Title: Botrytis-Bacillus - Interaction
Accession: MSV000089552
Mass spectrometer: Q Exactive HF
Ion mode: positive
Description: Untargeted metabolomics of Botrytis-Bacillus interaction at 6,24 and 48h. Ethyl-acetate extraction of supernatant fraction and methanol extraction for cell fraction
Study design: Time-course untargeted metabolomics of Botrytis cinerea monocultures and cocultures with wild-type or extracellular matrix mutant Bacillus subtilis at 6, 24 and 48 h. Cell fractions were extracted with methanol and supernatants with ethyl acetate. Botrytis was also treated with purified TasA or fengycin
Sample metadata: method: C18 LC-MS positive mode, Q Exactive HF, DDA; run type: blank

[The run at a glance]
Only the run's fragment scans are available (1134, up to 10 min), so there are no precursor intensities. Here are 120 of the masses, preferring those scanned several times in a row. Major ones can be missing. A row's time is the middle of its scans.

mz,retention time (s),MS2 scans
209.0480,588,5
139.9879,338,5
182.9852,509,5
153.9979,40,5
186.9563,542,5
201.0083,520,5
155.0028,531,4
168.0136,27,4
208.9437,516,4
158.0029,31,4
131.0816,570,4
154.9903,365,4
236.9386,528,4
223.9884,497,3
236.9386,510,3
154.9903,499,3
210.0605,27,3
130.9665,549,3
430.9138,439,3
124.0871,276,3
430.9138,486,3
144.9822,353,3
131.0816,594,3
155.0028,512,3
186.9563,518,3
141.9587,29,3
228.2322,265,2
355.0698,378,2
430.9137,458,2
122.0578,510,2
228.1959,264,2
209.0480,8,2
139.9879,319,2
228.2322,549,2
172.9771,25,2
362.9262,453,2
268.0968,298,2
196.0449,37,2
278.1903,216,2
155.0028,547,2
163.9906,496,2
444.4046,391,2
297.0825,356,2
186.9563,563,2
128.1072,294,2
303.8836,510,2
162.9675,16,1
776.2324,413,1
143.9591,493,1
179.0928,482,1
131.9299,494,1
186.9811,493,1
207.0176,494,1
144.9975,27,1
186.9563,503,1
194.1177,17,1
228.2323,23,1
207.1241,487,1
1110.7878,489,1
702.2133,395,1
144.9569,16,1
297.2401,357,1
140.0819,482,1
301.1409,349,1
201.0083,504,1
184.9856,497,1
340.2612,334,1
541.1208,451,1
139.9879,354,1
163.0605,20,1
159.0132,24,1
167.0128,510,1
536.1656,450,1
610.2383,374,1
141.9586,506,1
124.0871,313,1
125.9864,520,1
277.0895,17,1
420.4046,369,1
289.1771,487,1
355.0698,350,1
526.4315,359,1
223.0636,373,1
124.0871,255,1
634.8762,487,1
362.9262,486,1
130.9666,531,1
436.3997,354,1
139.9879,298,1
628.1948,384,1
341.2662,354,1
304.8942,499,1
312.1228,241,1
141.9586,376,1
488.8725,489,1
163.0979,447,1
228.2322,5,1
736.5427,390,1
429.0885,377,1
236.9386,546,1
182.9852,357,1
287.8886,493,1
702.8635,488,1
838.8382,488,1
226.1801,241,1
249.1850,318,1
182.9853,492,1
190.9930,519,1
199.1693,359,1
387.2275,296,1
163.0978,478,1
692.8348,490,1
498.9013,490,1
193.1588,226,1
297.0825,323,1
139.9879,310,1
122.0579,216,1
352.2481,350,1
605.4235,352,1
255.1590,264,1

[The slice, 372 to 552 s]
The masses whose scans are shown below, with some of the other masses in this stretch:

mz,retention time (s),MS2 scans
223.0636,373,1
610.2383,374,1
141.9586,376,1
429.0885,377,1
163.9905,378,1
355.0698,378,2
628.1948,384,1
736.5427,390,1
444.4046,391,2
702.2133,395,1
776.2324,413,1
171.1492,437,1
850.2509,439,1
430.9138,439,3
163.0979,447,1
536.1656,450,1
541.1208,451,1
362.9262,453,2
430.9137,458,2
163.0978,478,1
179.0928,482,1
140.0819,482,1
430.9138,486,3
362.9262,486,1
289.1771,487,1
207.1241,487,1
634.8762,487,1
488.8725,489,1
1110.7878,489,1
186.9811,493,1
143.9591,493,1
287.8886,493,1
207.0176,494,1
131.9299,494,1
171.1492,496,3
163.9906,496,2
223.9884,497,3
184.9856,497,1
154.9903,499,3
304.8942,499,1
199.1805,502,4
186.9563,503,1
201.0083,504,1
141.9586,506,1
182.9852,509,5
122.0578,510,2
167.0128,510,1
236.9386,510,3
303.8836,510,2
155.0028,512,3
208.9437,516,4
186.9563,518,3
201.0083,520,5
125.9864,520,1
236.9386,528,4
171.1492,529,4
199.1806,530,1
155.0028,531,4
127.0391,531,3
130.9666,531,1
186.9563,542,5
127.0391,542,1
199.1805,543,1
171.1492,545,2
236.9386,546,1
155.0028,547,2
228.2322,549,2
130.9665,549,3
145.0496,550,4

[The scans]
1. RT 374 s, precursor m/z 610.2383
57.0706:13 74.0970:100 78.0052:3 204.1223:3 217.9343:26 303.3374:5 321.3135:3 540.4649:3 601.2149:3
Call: Candidate ion formulas, none certain: C27H42NNaO11P+ 0.08. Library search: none.

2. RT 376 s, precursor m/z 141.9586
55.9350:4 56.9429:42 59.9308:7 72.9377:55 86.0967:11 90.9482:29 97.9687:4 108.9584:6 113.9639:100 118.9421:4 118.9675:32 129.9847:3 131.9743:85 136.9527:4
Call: Reads as inorganic or metal-containing ion.

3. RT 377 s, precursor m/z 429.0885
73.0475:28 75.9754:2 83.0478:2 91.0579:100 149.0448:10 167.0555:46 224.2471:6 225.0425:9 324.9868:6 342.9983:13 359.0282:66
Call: Reads as siloxane background ion.

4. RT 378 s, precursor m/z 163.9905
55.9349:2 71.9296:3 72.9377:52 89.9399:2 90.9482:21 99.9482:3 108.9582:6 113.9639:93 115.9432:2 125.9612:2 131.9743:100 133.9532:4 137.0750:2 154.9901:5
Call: Reads as inorganic or metal-containing ion.

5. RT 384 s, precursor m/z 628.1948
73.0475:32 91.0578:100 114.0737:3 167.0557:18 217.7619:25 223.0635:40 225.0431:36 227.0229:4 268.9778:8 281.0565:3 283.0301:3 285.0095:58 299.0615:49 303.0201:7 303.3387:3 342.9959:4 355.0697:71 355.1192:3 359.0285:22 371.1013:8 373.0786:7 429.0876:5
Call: Reads as siloxane background ion.

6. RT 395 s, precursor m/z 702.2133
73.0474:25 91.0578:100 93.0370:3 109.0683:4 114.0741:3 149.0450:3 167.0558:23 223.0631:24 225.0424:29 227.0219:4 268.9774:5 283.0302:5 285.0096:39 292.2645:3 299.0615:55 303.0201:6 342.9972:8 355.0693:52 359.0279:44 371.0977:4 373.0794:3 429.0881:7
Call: Reads as siloxane background ion.

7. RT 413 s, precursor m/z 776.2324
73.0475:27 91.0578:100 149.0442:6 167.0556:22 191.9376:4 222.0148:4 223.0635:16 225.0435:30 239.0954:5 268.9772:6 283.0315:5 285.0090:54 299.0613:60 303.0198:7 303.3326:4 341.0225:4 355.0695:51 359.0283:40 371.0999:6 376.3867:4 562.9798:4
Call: Reads as siloxane background ion.

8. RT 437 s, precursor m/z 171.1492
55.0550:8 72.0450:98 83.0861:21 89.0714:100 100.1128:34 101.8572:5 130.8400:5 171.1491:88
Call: C9H19N2O+; most likely C9H18N2O as [M+H]+. No structure assigned.
Annotated peaks:
  55.0550: C4H7+
  72.0450: C3H6NO+ (loss of C6H13N)
  83.0861: C6H11+ (loss of C3H8N2O)
  89.0714: C3H9N2O+ (loss of C6H10)
  100.1128: C6H14N+ (loss of C3H5NO)
  171.1491: C9H19N2O+ precursor

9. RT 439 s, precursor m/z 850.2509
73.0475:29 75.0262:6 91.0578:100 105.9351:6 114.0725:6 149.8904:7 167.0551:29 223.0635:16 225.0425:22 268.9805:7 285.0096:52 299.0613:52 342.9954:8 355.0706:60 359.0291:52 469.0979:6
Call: Reads as siloxane background ion.

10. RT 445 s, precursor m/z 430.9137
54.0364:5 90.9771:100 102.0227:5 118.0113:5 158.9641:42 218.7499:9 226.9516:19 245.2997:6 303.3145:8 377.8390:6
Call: Reads as salt cluster ion.

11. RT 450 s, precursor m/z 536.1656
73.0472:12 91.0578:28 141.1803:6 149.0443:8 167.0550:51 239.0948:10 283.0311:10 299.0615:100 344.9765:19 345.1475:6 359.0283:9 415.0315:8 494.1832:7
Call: Reads as siloxane background ion.

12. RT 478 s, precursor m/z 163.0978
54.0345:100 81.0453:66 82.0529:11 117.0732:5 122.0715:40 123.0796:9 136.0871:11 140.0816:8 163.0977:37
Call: The ion is C8H11N4+.
Annotated peaks:
  54.0345: C3H4N+
  81.0453: C4H5N2+ (loss of C4H6N2)
  122.0715: C6H8N3+ (loss of C2H3N)
  136.0871: C7H10N3+ (loss of HCN)
  163.0977: C8H11N4+ precursor

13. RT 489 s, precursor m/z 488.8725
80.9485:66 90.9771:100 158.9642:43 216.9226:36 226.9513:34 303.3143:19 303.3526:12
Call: Reads as inorganic or metal-containing ion.

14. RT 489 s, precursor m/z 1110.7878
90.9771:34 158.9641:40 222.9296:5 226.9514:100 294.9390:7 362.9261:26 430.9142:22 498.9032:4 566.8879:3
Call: Reads as salt cluster ion.

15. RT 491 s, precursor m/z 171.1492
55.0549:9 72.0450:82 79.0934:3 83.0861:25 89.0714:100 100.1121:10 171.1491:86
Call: C9H19N2O+; most likely C9H18N2O as [M+H]+. No structure assigned.
Annotated peaks:
  55.0549: C4H7+
  72.0450: C3H6NO+ (loss of C6H13N)
  83.0861: C6H11+ (loss of C3H8N2O)
  89.0714: C3H9N2O+ (loss of C6H10)
  100.1121: C6H14N+ (loss of C3H5NO)
  171.1491: C9H19N2O+ precursor
Possible structures for C9H18N2O [M+H]+ (probability):
  3-Cyclohexyl-1,1-dimethylurea, CN(C)C(=O)NC1CCCCC1 28%
  not listed 72%

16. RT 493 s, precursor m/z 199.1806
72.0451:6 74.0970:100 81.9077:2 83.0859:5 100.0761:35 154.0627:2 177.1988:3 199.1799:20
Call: C11H23N2O+; most likely C11H22N2O as [M+H]+. No structure assigned. Likely class: Organic carbonic acids and derivatives.
Annotated peaks:
  72.0451: C3H6NO+
  74.0970: C4H12N+
  83.0859: C6H11+
  100.0761: C5H10NO+ (loss of C6H13N)
  199.1799: C11H23N2O+ precursor
Possible structures for C11H22N2O [M+H]+ (probability):
  3-cyclohexyl-1,1-diethylurea, CCN(CC)C(=O)NC1CCCCC1 20%
  not listed 80%

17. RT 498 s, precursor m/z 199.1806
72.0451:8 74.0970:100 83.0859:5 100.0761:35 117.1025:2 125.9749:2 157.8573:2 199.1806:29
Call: C11H23N2O+; most likely C11H22N2O as [M+H]+. No structure assigned. Likely class: Organic carbonic acids and derivatives.
Annotated peaks:
  72.0451: C3H6NO+
  74.0970: C4H12N+
  83.0859: C6H11+
  100.0761: C5H10NO+ (loss of C6H13N)
  199.1806: C11H23N2O+ precursor
Possible structures for C11H22N2O [M+H]+ (probability):
  3-cyclohexyl-1,1-diethylurea, CCN(CC)C(=O)NC1CCCCC1 20%
  not listed 80%

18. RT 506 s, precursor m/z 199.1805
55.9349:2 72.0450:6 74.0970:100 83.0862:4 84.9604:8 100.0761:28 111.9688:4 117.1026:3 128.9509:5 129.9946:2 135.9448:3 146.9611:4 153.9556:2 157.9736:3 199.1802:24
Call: C11H23N2O+; most likely C11H22N2O as [M+H]+. No structure assigned. Likely class: Organic carbonic acids and derivatives.
Annotated peaks:
  72.0450: C3H6NO+
  74.0970: C4H12N+
  100.0761: C5H10NO+ (loss of C6H13N)
  199.1802: C11H23N2O+ precursor
Possible structures for C11H22N2O [M+H]+ (probability):
  3-cyclohexyl-1,1-diethylurea, CCN(CC)C(=O)NC1CCCCC1 20%
  not listed 80%

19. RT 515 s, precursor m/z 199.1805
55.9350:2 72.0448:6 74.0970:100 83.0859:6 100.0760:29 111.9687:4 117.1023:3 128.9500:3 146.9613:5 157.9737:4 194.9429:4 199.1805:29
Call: C11H23N2O+; most likely C11H22N2O as [M+H]+. No structure assigned. Likely class: Organic carbonic acids and derivatives.
Annotated peaks:
  72.0448: C3H6NO+
  74.0970: C4H12N+
  83.0859: C6H11+
  100.0760: C5H10NO+ (loss of C6H13N)
  199.1805: C11H23N2O+ precursor
Possible structures for C11H22N2O [M+H]+ (probability):
  3-cyclohexyl-1,1-diethylurea, CCN(CC)C(=O)NC1CCCCC1 20%
  not listed 80%

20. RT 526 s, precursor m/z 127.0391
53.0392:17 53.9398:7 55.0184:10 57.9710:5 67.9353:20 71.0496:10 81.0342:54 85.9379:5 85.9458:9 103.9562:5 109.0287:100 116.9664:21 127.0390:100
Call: The ion is C6H7O3+.
Annotated peaks:
  53.0392: C4H5+ (loss of C2H2O3)
  55.0184: C3H3O+ (loss of C3H4O2)
  71.0496: C4H7O+ (loss of C2O2)
  81.0342: C5H5O+ (loss of CH2O2)
  109.0287: C6H5O2+ (loss of H2O)
  127.0390: C6H7O3+ precursor

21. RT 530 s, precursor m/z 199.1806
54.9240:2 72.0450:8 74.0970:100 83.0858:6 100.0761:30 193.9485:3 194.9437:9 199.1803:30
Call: C11H23N2O+; most likely C11H22N2O as [M+H]+. No structure assigned. Likely class: Organic carbonic acids and derivatives.
Annotated peaks:
  72.0450: C3H6NO+
  74.0970: C4H12N+
  83.0858: C6H11+
  100.0761: C5H10NO+ (loss of C6H13N)
  199.1803: C11H23N2O+ precursor
Possible structures for C11H22N2O [M+H]+ (probability):
  3-cyclohexyl-1,1-diethylurea, CCN(CC)C(=O)NC1CCCCC1 20%
  not listed 80%

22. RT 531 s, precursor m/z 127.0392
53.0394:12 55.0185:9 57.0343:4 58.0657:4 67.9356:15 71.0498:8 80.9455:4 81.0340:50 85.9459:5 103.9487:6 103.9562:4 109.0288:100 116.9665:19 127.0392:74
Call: The ion is C6H7O3+.
Annotated peaks:
  53.0394: C4H5+ (loss of C2H2O3)
  55.0185: C3H3O+ (loss of C3H4O2)
  71.0498: C4H7O+ (loss of C2O2)
  81.0340: C5H5O+ (loss of CH2O2)
  109.0288: C6H5O2+ (loss of H2O)
  127.0392: C6H7O3+ precursor

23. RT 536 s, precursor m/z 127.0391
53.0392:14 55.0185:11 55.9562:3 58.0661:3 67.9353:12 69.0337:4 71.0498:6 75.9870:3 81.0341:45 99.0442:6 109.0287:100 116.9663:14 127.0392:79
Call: The ion is C6H7O3+.
Annotated peaks:
  53.0392: C4H5+ (loss of C2H2O3)
  55.0185: C3H3O+ (loss of C3H4O2)
  71.0498: C4H7O+ (loss of C2O2)
  81.0341: C5H5O+ (loss of CH2O2)
  99.0442: C5H7O2+ (loss of CO)
  109.0287: C6H5O2+ (loss of H2O)
  127.0392: C6H7O3+ precursor

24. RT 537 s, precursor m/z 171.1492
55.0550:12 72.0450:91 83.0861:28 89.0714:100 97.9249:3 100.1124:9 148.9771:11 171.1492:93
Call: C9H19N2O+; most likely C9H18N2O as [M+H]+. No structure assigned.
Annotated peaks:
  55.0550: C4H7+
  72.0450: C3H6NO+ (loss of C6H13N)
  83.0861: C6H11+ (loss of C3H8N2O)
  89.0714: C3H9N2O+ (loss of C6H10)
  100.1124: C6H14N+ (loss of C3H5NO)
  171.1492: C9H19N2O+ precursor
Possible structures for C9H18N2O [M+H]+ (probability):
  3-Cyclohexyl-1,1-dimethylurea, CN(C)C(=O)NC1CCCCC1 28%
  not listed 72%

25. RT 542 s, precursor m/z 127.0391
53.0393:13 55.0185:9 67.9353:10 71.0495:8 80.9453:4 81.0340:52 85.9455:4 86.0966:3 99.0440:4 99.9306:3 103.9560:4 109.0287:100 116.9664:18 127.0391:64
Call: The ion is C6H7O3+.
Annotated peaks:
  53.0393: C4H5+ (loss of C2H2O3)
  55.0185: C3H3O+ (loss of C3H4O2)
  71.0495: C4H7O+ (loss of C2O2)
  81.0340: C5H5O+ (loss of CH2O2)
  109.0287: C6H5O2+ (loss of H2O)
  127.0391: C6H7O3+ precursor

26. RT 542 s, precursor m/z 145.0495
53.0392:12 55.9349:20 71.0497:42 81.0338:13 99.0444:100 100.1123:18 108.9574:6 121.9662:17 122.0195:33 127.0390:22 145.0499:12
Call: The ion is C6H9O4+. May be an in-source fragment.
Annotated peaks:
  53.0392: C4H5+ (loss of C2H4O4)
  71.0497: C4H7O+ (loss of C2H2O3)
  81.0338: C5H5O+ (loss of CH2O2 + H2O)
  99.0444: C5H7O2+ (loss of CH2O2)
  127.0390: C6H7O3+ (loss of H2O)
  145.0499: C6H9O4+ precursor

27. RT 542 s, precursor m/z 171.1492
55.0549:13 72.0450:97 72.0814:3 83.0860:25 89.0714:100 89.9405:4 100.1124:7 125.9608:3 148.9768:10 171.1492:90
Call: C9H19N2O+; most likely C9H18N2O as [M+H]+. No structure assigned.
Annotated peaks:
  55.0549: C4H7+
  72.0450: C3H6NO+ (loss of C6H13N)
  83.0860: C6H11+ (loss of C3H8N2O)
  89.0714: C3H9N2O+ (loss of C6H10)
  100.1124: C6H14N+ (loss of C3H5NO)
  171.1492: C9H19N2O+ precursor
Possible structures for C9H18N2O [M+H]+ (probability):
  3-Cyclohexyl-1,1-dimethylurea, CN(C)C(=O)NC1CCCCC1 28%
  not listed 72%

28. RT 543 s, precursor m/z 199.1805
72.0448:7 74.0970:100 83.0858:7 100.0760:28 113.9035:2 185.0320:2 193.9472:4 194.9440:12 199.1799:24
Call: C11H23N2O+; most likely C11H22N2O as [M+H]+. No structure assigned. Likely class: Organic carbonic acids and derivatives.
Annotated peaks:
  72.0448: C3H6NO+
  74.0970: C4H12N+
  83.0858: C6H11+
  100.0760: C5H10NO+ (loss of C6H13N)
  199.1799: C11H23N2O+ precursor
Possible structures for C11H22N2O [M+H]+ (probability):
  3-cyclohexyl-1,1-diethylurea, CCN(CC)C(=O)NC1CCCCC1 20%
  not listed 80%

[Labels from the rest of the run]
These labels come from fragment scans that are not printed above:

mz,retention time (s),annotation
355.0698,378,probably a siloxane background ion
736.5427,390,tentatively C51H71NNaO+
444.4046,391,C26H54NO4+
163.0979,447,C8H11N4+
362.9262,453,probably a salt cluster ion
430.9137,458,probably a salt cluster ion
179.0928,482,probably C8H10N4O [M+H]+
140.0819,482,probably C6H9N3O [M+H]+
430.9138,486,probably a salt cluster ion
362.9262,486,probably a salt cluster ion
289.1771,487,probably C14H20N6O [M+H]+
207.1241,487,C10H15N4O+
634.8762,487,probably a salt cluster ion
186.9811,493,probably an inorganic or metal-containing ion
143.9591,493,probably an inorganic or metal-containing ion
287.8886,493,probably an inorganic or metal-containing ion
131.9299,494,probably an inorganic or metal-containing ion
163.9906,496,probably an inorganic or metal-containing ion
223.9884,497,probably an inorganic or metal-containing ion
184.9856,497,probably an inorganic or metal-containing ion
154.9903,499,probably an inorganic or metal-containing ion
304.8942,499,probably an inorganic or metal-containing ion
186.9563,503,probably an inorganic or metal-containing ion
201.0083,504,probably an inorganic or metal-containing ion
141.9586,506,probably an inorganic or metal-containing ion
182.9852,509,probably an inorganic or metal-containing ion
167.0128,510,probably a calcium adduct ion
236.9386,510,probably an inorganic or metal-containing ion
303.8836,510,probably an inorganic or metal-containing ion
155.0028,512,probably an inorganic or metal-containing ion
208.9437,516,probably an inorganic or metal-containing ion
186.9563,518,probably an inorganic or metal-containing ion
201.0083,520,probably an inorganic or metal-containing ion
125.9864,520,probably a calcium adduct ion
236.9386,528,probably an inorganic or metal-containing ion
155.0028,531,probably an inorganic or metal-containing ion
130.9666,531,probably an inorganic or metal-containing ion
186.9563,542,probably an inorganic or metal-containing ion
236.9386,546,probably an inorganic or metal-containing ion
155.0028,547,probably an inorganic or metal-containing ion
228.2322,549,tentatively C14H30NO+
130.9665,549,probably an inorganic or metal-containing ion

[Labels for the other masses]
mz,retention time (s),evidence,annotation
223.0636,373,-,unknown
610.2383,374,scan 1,unknown
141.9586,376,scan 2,probably an inorganic or metal-containing ion
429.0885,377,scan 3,probably a siloxane background ion
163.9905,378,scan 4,probably an inorganic or metal-containing ion
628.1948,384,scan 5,probably a siloxane background ion
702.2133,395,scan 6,probably a siloxane background ion
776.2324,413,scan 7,probably a siloxane background ion
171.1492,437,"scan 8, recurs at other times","probably C9H18N2O [M+H]+ (perhaps background, or a peak's tail)"
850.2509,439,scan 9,probably a siloxane background ion
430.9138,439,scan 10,probably a salt cluster ion
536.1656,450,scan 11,probably a siloxane background ion
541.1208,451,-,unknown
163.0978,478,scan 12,C8H11N4+
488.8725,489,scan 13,probably an inorganic or metal-containing ion
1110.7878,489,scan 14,probably a salt cluster ion
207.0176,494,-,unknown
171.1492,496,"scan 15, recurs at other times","probably C9H18N2O [M+H]+ (perhaps background, or a peak's tail)"
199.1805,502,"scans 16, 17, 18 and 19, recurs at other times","probably C11H22N2O [M+H]+ (perhaps background, or a peak's tail)"
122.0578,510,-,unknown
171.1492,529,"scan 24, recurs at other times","probably C9H18N2O [M+H]+ (perhaps background, or a peak's tail)"
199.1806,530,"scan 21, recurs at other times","probably C11H22N2O [M+H]+ (perhaps background, or a peak's tail)"
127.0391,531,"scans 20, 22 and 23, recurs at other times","C6H7O3+ (perhaps background, or a peak's tail)"
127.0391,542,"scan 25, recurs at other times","C6H7O3+ (perhaps background, or a peak's tail)"
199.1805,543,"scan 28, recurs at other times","probably C11H22N2O [M+H]+ (perhaps background, or a peak's tail)"
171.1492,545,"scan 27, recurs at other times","probably C9H18N2O [M+H]+ (perhaps background, or a peak's tail)"
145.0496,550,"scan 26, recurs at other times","C6H9O4+ (perhaps background, or a peak's tail)"